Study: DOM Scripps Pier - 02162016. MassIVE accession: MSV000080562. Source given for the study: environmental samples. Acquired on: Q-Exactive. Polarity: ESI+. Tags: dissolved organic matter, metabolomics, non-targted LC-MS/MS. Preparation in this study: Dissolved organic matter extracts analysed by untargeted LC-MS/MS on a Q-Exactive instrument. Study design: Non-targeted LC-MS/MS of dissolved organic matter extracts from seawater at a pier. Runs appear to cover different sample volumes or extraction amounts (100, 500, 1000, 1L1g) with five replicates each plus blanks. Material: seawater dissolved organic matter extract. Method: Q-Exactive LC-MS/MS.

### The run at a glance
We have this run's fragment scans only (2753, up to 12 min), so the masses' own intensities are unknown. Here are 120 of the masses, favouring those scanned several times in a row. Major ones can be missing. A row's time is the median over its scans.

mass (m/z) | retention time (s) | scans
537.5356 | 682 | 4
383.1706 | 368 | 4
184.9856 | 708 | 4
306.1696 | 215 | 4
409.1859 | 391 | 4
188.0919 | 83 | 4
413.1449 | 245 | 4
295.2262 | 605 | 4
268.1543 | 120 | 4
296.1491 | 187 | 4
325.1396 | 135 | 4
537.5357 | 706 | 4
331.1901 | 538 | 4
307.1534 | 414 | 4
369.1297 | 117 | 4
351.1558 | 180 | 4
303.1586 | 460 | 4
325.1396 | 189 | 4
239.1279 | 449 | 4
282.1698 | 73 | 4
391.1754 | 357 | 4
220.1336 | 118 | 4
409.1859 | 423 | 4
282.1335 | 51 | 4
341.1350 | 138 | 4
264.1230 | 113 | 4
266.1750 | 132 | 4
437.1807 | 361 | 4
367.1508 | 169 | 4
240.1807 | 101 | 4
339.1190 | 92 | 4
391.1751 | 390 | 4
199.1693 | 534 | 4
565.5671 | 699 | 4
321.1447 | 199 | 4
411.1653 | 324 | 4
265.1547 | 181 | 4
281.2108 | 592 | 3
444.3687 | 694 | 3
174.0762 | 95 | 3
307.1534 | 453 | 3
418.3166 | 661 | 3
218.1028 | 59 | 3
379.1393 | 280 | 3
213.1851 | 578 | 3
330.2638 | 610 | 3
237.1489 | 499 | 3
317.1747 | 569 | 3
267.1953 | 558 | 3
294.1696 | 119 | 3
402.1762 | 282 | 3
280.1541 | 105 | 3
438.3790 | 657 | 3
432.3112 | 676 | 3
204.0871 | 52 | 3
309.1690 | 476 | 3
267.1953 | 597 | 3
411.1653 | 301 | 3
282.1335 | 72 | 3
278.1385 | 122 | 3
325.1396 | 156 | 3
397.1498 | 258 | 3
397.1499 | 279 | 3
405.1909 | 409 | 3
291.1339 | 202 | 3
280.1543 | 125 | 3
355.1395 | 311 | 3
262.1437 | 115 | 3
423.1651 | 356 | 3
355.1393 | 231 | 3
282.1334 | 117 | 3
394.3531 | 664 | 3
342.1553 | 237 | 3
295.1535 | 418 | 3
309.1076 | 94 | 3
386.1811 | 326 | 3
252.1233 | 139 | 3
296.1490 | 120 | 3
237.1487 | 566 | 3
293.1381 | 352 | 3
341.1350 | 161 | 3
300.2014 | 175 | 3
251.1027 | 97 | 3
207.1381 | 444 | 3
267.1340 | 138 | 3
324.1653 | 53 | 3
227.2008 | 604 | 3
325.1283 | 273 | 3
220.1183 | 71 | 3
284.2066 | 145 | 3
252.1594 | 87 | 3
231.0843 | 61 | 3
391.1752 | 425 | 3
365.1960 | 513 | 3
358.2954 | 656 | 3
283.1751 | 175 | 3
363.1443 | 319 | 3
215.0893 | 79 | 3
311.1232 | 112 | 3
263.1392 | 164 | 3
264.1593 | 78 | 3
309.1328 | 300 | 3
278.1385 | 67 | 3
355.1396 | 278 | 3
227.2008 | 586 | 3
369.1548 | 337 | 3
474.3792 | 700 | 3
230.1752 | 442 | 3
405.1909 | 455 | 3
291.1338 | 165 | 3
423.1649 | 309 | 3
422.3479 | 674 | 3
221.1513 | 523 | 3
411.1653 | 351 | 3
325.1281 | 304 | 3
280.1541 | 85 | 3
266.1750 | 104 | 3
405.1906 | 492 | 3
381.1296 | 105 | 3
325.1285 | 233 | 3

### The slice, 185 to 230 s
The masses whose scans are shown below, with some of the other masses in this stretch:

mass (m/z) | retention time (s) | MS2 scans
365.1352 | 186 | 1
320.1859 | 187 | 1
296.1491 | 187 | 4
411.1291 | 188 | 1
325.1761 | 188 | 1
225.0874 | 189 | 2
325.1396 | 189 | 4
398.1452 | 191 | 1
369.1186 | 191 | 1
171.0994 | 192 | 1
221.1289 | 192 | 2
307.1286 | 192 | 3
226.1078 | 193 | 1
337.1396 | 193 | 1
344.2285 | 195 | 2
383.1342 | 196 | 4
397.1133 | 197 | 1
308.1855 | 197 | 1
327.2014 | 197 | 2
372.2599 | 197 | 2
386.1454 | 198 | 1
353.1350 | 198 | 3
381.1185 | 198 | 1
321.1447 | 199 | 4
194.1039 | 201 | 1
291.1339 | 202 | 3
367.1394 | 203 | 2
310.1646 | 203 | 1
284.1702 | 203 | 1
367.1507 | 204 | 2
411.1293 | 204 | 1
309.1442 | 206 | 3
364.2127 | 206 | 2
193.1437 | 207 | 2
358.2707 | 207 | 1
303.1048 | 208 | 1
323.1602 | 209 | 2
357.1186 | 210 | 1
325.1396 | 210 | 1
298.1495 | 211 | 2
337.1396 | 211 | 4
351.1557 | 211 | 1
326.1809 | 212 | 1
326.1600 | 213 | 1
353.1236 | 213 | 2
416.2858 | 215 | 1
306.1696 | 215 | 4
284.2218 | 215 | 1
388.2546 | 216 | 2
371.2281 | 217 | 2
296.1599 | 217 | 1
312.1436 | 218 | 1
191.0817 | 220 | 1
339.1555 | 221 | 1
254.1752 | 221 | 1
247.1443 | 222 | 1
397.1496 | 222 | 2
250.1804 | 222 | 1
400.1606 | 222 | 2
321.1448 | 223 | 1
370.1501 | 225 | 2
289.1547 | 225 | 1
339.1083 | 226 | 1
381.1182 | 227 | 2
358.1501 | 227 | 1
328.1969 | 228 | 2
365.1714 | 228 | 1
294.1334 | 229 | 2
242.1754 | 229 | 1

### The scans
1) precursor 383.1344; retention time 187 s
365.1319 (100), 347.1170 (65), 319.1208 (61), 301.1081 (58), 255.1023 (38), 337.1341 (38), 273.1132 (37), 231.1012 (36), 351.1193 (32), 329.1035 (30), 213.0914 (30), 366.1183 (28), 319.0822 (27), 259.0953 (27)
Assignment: Precursor loses 3 H2O to 329.1035. No formula scored well. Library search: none.

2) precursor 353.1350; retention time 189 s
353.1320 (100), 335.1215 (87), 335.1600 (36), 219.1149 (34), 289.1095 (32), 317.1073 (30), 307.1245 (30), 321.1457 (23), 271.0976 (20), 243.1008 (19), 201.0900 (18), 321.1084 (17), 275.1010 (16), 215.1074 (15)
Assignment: Best ion formula, uncertain: C16H21N2O7+.

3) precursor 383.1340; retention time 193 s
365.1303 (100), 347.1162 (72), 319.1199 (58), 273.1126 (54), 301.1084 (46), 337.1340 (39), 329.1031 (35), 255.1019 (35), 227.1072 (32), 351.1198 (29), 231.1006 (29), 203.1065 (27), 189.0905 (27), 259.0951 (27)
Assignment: Precursor loses 3 H2O to 329.1031. No formula scored well. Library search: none.

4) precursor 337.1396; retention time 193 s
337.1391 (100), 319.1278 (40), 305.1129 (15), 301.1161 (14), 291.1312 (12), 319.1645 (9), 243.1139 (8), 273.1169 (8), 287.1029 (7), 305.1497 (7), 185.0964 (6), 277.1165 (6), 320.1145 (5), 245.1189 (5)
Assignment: Best ion formula, uncertain: C16H21N2O6+.

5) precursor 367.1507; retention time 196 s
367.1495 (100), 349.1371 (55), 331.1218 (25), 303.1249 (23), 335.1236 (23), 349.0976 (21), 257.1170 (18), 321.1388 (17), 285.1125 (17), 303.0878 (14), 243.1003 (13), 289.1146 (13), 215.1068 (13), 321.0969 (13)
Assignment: Best ion formula, uncertain: C17H23N2O7+. The call may need more than this one scan.

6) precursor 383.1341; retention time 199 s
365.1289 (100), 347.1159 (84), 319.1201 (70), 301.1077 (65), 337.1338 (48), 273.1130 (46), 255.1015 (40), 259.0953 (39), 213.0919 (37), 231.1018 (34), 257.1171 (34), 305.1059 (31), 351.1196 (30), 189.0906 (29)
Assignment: No formula scored well. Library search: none.

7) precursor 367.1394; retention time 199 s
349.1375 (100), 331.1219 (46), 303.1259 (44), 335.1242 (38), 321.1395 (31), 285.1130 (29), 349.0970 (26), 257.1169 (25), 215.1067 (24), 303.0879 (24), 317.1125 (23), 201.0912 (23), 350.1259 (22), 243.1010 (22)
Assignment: Composition C18H23O8+; not identified further. A better scan would help confirm this.

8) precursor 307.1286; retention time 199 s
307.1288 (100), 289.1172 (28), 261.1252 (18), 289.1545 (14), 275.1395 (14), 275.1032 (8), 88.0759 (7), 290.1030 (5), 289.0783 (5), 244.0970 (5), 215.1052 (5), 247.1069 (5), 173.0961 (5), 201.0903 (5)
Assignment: Best ion formula, uncertain: C15H19N2O5+.

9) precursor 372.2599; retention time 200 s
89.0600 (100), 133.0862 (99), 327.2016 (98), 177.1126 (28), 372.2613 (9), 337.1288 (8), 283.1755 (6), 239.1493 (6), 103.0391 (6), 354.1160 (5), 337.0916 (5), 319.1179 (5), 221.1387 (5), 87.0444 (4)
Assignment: Likely formula C16H34O8 ([M+NH4]+, ion C16H38NO8+). (p = 0.96). Class: Organooxygen compounds.
Ranked candidates for C16H34O8 [M+NH4]+: CCOCCOCCOCCOCCOCCOCCOCCO: 0.20; other: 0.80
Annotated peaks: 87.0444 C4H7O2+; 89.0600 C4H9O2+; 103.0391 C4H7O3+; 133.0862 C6H13O3+; 177.1126 C8H17O4+; 239.1493 C10H23O6+ (loss of C6H15NO2); 283.1755 C12H27O7+ (loss of C4H11NO); 327.2016 C14H31O8+ (loss of C2H7N); 372.2613 C16H38NO8+ precursor

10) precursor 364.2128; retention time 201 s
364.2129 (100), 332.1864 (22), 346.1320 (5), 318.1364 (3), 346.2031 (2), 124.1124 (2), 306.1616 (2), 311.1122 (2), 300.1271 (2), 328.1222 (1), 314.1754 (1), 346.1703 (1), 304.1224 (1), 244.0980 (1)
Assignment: Best ion formula, uncertain: C20H30NO5+. (p = 0.79).
Annotated peaks: 124.1124 C8H14N+; 314.1754 C19H24NO3+; 332.1864 C19H26NO4+ (loss of CH4O); 346.2031 C20H28NO4+ (loss of H2O); 364.2129 C20H30NO5+ precursor

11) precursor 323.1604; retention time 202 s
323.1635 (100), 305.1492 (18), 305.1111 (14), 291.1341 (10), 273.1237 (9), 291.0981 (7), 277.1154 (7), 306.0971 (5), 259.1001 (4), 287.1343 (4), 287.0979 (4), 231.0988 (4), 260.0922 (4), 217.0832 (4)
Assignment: Precursor loses H2O to 305.1492, CH4O to 291.1341. No formula scored well. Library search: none.

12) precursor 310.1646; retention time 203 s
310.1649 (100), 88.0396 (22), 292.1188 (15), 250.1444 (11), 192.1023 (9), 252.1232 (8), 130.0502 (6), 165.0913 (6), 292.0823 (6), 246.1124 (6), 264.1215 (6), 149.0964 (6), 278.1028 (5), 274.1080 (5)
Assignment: Composition C16H24NO5+; not identified further. (p = 0.91).
Annotated peaks: 88.0396 C3H6NO2+; 130.0502 C5H8NO3+ (loss of C11H16O2); 149.0964 C10H13O+ (loss of C6H11NO4); 165.0913 C10H13O2+ (loss of C6H11NO3); 192.1023 C11H14NO2+ (loss of C5H10O3); 246.1124 C14H16NO3+; 250.1444 C14H20NO3+ (loss of C2H4O2); 252.1232 C13H18NO4+ (loss of C3H6O); 310.1649 C16H24NO5+ precursor

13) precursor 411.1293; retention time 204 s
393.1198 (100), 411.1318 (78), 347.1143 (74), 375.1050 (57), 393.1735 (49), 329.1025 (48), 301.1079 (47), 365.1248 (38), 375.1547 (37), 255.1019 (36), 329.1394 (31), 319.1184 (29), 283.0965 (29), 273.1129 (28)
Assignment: Probably not a sample metabolite as such: calcium adduct ion, CaC16H28O8Na+. (p = 0.57)

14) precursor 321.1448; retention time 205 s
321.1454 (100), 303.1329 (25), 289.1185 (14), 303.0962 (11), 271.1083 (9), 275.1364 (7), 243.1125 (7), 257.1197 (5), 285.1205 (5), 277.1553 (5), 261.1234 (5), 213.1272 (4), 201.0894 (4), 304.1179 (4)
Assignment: Composition C16H21N2O5+; not identified further. (p = 0.95).
Annotated peaks: 213.1272 C15H17O+ (loss of CH4N2O4); 243.1125 C14H15N2O2+ (loss of C2H6O3); 261.1234 C14H17N2O3+ (loss of C2H4O2); 271.1083 C15H15N2O3+; 277.1553 C15H21N2O3+ (loss of CO2); 289.1185 C15H17N2O4+ (loss of CH4O); 304.1179 C16H18NO5+ (loss of NH3); 321.1454 C16H21N2O5+ precursor

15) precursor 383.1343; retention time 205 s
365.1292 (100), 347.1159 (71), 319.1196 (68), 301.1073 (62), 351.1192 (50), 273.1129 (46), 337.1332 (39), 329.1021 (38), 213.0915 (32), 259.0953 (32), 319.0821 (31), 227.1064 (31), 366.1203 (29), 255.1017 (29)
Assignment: Precursor loses 3 H2O to 329.1021, CH2O2 + H2O to 319.1196. No formula scored well. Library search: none.

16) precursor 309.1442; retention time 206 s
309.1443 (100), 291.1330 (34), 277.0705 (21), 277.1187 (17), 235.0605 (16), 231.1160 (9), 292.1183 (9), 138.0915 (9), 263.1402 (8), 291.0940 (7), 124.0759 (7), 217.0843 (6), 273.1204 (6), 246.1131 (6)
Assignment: Composition C15H21N2O5+; not identified further. (p = 0.99).
Annotated peaks: 124.0759 C7H10NO+ (loss of C8H11NO4); 138.0915 C8H12NO+ (loss of C7H9NO4); 235.0605 C12H11O5+ (loss of C3H10N2); 246.1131 C14H16NO3+ (loss of CH5NO2); 263.1402 C14H19N2O3+ (loss of CH2O2); 277.1187 C14H17N2O4+ (loss of CH4O); 292.1183 C15H18NO5+ (loss of NH3); 309.1443 C15H21N2O5+ precursor

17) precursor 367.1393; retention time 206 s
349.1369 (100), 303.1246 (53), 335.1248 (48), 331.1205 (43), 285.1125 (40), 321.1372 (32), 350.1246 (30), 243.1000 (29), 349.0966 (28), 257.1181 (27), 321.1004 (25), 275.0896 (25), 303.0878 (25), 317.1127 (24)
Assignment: Precursor loses CH2O2 + H2O to 303.1246. No formula scored well. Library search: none.

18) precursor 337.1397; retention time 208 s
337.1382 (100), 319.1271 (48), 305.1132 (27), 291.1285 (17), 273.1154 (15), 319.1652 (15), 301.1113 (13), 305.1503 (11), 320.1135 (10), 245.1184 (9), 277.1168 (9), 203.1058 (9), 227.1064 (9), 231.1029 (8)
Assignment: Best ion formula, uncertain: C16H21N2O6+. (p = 0.90).
Annotated peaks: 227.1064 C15H15O2+ (loss of CH6N2O4); 245.1184 C15H17O3+ (loss of CH4N2O3); 305.1132 C15H17N2O5+ (loss of CH4O); 320.1135 C16H18NO6+ (loss of NH3); 337.1382 C16H21N2O6+ precursor

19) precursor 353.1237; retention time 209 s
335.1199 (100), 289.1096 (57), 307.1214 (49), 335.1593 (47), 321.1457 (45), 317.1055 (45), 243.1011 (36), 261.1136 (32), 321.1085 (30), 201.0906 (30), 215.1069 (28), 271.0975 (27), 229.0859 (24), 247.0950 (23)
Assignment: No formula scored well. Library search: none.

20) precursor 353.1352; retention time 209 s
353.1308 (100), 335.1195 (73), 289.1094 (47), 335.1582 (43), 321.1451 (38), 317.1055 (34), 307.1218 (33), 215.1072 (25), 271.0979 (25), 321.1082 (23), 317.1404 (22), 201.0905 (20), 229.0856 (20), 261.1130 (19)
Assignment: Precursor loses CH4O to 321.1082. No formula scored well. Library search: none.

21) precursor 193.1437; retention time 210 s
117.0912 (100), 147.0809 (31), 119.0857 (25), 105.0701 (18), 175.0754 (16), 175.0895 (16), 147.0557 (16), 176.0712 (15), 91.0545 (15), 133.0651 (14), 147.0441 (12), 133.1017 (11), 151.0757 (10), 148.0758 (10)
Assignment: Likely formula C9H20O4 ([M+H]+, ion C9H21O4+).

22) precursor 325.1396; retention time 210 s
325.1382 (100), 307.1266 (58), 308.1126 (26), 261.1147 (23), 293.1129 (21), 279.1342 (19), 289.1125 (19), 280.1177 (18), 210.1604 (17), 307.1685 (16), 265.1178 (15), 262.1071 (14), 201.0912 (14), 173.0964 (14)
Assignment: Composition C15H21N2O6+; not identified further. (p = 1.00).
Annotated peaks: 173.0964 C12H13O+ (loss of C3H8N2O5); 201.0912 C13H13O2+ (loss of C2H8N2O4); 262.1071 C14H16NO4+ (loss of CH5NO2); 265.1178 C13H17N2O4+ (loss of C2H4O2); 279.1342 C14H19N2O4+ (loss of CH2O2); 280.1177 C14H18NO5+ (loss of CH3NO); 293.1129 C14H17N2O5+ (loss of CH4O); 308.1126 C15H18NO6+ (loss of NH3); 325.1382 C15H21N2O6+ precursor

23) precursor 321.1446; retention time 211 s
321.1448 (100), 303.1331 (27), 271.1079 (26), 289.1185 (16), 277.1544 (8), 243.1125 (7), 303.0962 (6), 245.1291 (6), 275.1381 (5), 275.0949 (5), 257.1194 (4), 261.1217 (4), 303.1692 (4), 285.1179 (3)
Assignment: Composition C16H21N2O5+; not identified further. (p = 0.97).
Annotated peaks: 243.1125 C14H15N2O2+ (loss of C2H6O3); 245.1291 C14H17N2O2+ (loss of C2H4O3); 271.1079 C15H15N2O3+; 277.1544 C15H21N2O3+ (loss of CO2); 289.1185 C15H17N2O4+ (loss of CH4O); 303.1331 C16H19N2O4+ (loss of H2O); 321.1448 C16H21N2O5+ precursor

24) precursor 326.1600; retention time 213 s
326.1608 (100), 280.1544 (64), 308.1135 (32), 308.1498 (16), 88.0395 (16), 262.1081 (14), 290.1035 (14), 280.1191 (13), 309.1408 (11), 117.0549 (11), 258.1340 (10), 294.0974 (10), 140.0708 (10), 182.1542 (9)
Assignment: Likely formula C16H23NO6 ([M+H]+, ion C16H24NO6+). (p = 0.92).
Annotated peaks: 88.0395 C3H6NO2+; 117.0549 C5H9O3+; 140.0708 C7H10NO2+ (loss of C9H14O4); 182.1542 C11H20NO+ (loss of C5H4O5); 258.1340 C12H20NO5+ (loss of C4H4O); 262.1081 C14H16NO4+; 280.1191 C14H18NO5+ (loss of C2H6O); 280.1544 C15H22NO4+ (loss of CH2O2); 308.1498 C16H22NO5+ (loss of H2O); 326.1608 C16H24NO6+ precursor

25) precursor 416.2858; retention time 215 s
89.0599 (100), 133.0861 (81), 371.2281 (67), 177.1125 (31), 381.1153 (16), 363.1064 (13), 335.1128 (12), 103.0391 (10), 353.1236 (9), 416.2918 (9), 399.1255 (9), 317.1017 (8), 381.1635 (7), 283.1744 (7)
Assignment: Likely formula C18H38O9 ([M+NH4]+, ion C18H42NO9+). (p = 0.95).
Annotated peaks: 89.0599 C4H9O2+; 103.0391 C4H7O3+; 133.0861 C6H13O3+; 177.1125 C8H17O4+; 283.1744 C12H27O7+ (loss of C6H15NO2); 371.2281 C16H35O9+ (loss of C2H7N)

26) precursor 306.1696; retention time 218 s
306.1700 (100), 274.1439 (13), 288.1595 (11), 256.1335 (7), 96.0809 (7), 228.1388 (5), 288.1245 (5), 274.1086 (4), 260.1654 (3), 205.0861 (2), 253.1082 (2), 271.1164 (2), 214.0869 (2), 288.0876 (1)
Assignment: Likely formula C17H23NO4 ([M+H]+, ion C17H24NO4+). (p = 0.87).
Annotated peaks: 96.0809 C6H10N+; 205.0861 C12H13O3+ (loss of C5H11NO); 228.1388 C15H18NO+ (loss of C2H6O3); 256.1335 C16H18NO2+; 260.1654 C16H22NO2+ (loss of CH2O2); 274.1439 C16H20NO3+ (loss of CH4O); 288.1595 C17H22NO3+ (loss of H2O); 306.1700 C17H24NO4+ precursor

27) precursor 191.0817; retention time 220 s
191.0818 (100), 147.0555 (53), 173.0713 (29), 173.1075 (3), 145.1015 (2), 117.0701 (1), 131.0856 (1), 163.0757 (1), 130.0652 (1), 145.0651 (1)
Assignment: Likely formula C10H10N2O2 ([M+H]+, ion C10H11N2O2+). (p = 0.90).
Ranked candidates for C10H10N2O2 [M+H]+: 3-(2-Hydroxyethyl)quinazolin-4(3H)-one, O=c1c2ccccc2ncn1CCO: 0.10; 2-[(1S)-1-hydroxyethyl]-1H-quinazolin-4-one, CC(O)c1nc(O)c2ccccc2n1: 0.05; other: 0.85
Annotated peaks: 147.0555 C8H7N2O+ (loss of C2H4O); 173.0713 C10H9N2O+ (loss of H2O); 191.0818 C10H11N2O2+ precursor

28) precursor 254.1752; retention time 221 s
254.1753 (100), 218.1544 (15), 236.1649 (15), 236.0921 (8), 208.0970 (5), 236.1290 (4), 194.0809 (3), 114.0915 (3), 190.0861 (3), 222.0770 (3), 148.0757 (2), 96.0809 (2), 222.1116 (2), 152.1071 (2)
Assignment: Composition C14H24NO3+; not identified further. (p = 0.99).
Annotated peaks: 96.0809 C6H10N+ (loss of C8H14O3); 114.0915 C6H12NO+ (loss of C8H12O2); 152.1071 C9H14NO+ (loss of C5H10O2); 218.1544 C14H20NO+ (loss of 2 H2O); 236.1649 C14H22NO2+ (loss of H2O); 254.1753 C14H24NO3+ precursor

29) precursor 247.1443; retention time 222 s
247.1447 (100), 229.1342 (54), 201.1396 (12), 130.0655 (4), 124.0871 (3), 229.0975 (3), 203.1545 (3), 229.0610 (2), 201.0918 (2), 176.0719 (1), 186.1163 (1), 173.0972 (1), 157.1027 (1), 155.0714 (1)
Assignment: Composition C14H19N2O2+; not identified further. (p = 1.00).
Annotated peaks: 130.0655 C9H8N+ (loss of C5H11NO2); 201.1396 C13H17N2+ (loss of CH2O2); 203.1545 C13H19N2+ (loss of CO2); 229.1342 C14H17N2O+ (loss of H2O); 247.1447 C14H19N2O2+ precursor

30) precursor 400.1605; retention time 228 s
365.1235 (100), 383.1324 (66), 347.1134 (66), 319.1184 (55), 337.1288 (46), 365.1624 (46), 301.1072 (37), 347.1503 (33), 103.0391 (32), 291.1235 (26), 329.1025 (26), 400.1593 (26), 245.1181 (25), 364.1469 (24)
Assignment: Composition C18H26NO9+; not identified further. (p = 1.00).
Annotated peaks: 103.0391 C4H7O3+; 245.1181 C15H17O3+ (loss of C3H9NO6); 291.1235 C16H19O5+ (loss of C2H7NO4); 301.1072 C17H17O5+; 319.1184 C17H19O6+; 329.1025 C18H17O6+; 337.1288 C17H21O7+ (loss of CH5NO2); 347.1134 C18H19O7+ (loss of 2 H2O + NH3); 365.1235 C18H21O8+ (loss of H2O + NH3); 400.1593 C18H26NO9+ precursor

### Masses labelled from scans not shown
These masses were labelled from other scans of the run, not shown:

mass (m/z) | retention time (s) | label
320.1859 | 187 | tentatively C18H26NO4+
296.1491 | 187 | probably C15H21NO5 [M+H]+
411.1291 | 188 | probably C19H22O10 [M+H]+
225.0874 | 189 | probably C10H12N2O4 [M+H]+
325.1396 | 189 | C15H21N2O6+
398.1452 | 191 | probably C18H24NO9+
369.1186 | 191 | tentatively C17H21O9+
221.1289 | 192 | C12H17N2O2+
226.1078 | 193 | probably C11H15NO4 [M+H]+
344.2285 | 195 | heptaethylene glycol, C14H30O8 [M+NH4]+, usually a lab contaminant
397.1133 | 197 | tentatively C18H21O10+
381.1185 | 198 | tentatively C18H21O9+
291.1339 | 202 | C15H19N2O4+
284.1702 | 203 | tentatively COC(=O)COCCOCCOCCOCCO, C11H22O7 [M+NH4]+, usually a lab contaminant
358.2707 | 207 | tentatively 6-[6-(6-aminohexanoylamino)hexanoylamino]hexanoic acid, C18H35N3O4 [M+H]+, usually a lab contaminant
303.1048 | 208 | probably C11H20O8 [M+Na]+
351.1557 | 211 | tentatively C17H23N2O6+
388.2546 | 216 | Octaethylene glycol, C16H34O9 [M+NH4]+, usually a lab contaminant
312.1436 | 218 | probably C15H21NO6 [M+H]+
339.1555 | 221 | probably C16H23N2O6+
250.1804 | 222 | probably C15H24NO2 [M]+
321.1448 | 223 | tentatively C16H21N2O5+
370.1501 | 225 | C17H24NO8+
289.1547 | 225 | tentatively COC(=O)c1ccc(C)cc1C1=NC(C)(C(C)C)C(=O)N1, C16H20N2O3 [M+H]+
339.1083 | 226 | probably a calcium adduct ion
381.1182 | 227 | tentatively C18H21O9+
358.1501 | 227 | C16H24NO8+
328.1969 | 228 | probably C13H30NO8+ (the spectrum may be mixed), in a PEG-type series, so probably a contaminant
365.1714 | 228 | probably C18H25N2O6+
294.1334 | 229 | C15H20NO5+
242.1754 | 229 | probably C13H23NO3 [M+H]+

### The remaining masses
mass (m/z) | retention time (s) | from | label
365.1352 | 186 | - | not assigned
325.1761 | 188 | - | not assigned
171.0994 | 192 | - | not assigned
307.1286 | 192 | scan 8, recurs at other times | tentatively C15H19N2O5+ (perhaps background, or a peak's tail)
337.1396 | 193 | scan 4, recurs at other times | tentatively C16H21N2O6+ (perhaps background, or a peak's tail)
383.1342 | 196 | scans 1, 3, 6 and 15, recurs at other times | not assigned (perhaps background, or a peak's tail)
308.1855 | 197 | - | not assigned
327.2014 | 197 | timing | probably [M+H]+ of the molecule that gives 344.2285 (heptaethylene glycol), usually a lab contaminant
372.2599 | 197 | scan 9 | probably C16H34O8 [M+NH4]+, in a PEG-type series, so probably a contaminant
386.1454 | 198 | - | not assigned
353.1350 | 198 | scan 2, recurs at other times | tentatively C16H21N2O7+ (perhaps background, or a peak's tail)
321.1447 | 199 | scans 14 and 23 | C16H21N2O5+
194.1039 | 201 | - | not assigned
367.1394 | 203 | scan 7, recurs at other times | probably C18H23O8+ (perhaps background, or a peak's tail)
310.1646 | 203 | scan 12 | C16H24NO5+
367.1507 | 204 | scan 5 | tentatively C17H23N2O7+
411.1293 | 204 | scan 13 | probably a calcium adduct ion
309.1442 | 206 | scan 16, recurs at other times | C15H21N2O5+ (perhaps background, or a peak's tail)
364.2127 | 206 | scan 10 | tentatively C20H30NO5+
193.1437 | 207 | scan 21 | probably C9H20O4 [M+H]+
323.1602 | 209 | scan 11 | not assigned
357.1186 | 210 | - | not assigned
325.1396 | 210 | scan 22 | C15H21N2O6+
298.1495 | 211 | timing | probably [M+NH4]+ of the molecule that gives 303.1048 (C11H20O8)
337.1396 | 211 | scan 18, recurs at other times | tentatively C16H21N2O6+ (perhaps background, or a peak's tail)
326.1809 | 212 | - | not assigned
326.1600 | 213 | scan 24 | probably C16H23NO6 [M+H]+
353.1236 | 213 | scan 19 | not assigned
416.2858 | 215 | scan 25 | probably C18H38O9 [M+NH4]+, in a PEG-type series, so probably a contaminant
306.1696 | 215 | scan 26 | probably C17H23NO4 [M+H]+
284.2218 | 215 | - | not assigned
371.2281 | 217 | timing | probably [M+H]+ of the molecule that gives 388.2546 (Octaethylene glycol), usually a lab contaminant
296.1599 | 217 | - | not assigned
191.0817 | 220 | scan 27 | probably C10H10N2O2 [M+H]+
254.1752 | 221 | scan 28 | C14H24NO3+
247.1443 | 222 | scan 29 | C14H19N2O2+
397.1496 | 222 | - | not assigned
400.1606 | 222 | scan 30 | C18H26NO9+

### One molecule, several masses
- At 195 s, 2 masses probably come from one molecule, heptaethylene glycol (C14H30O8), usually a lab contaminant: 344.2285 [M+NH4]+ and 327.2014 [M+H]+.
- At 208 s, 2 masses probably come from one molecule, C11H20O8: 303.1048 [M+Na]+ and 298.1495 [M+NH4]+.
- At 216 s, 2 masses probably come from one molecule, Octaethylene glycol (C16H34O9), usually a lab contaminant: 388.2546 [M+NH4]+ and 371.2281 [M+H]+.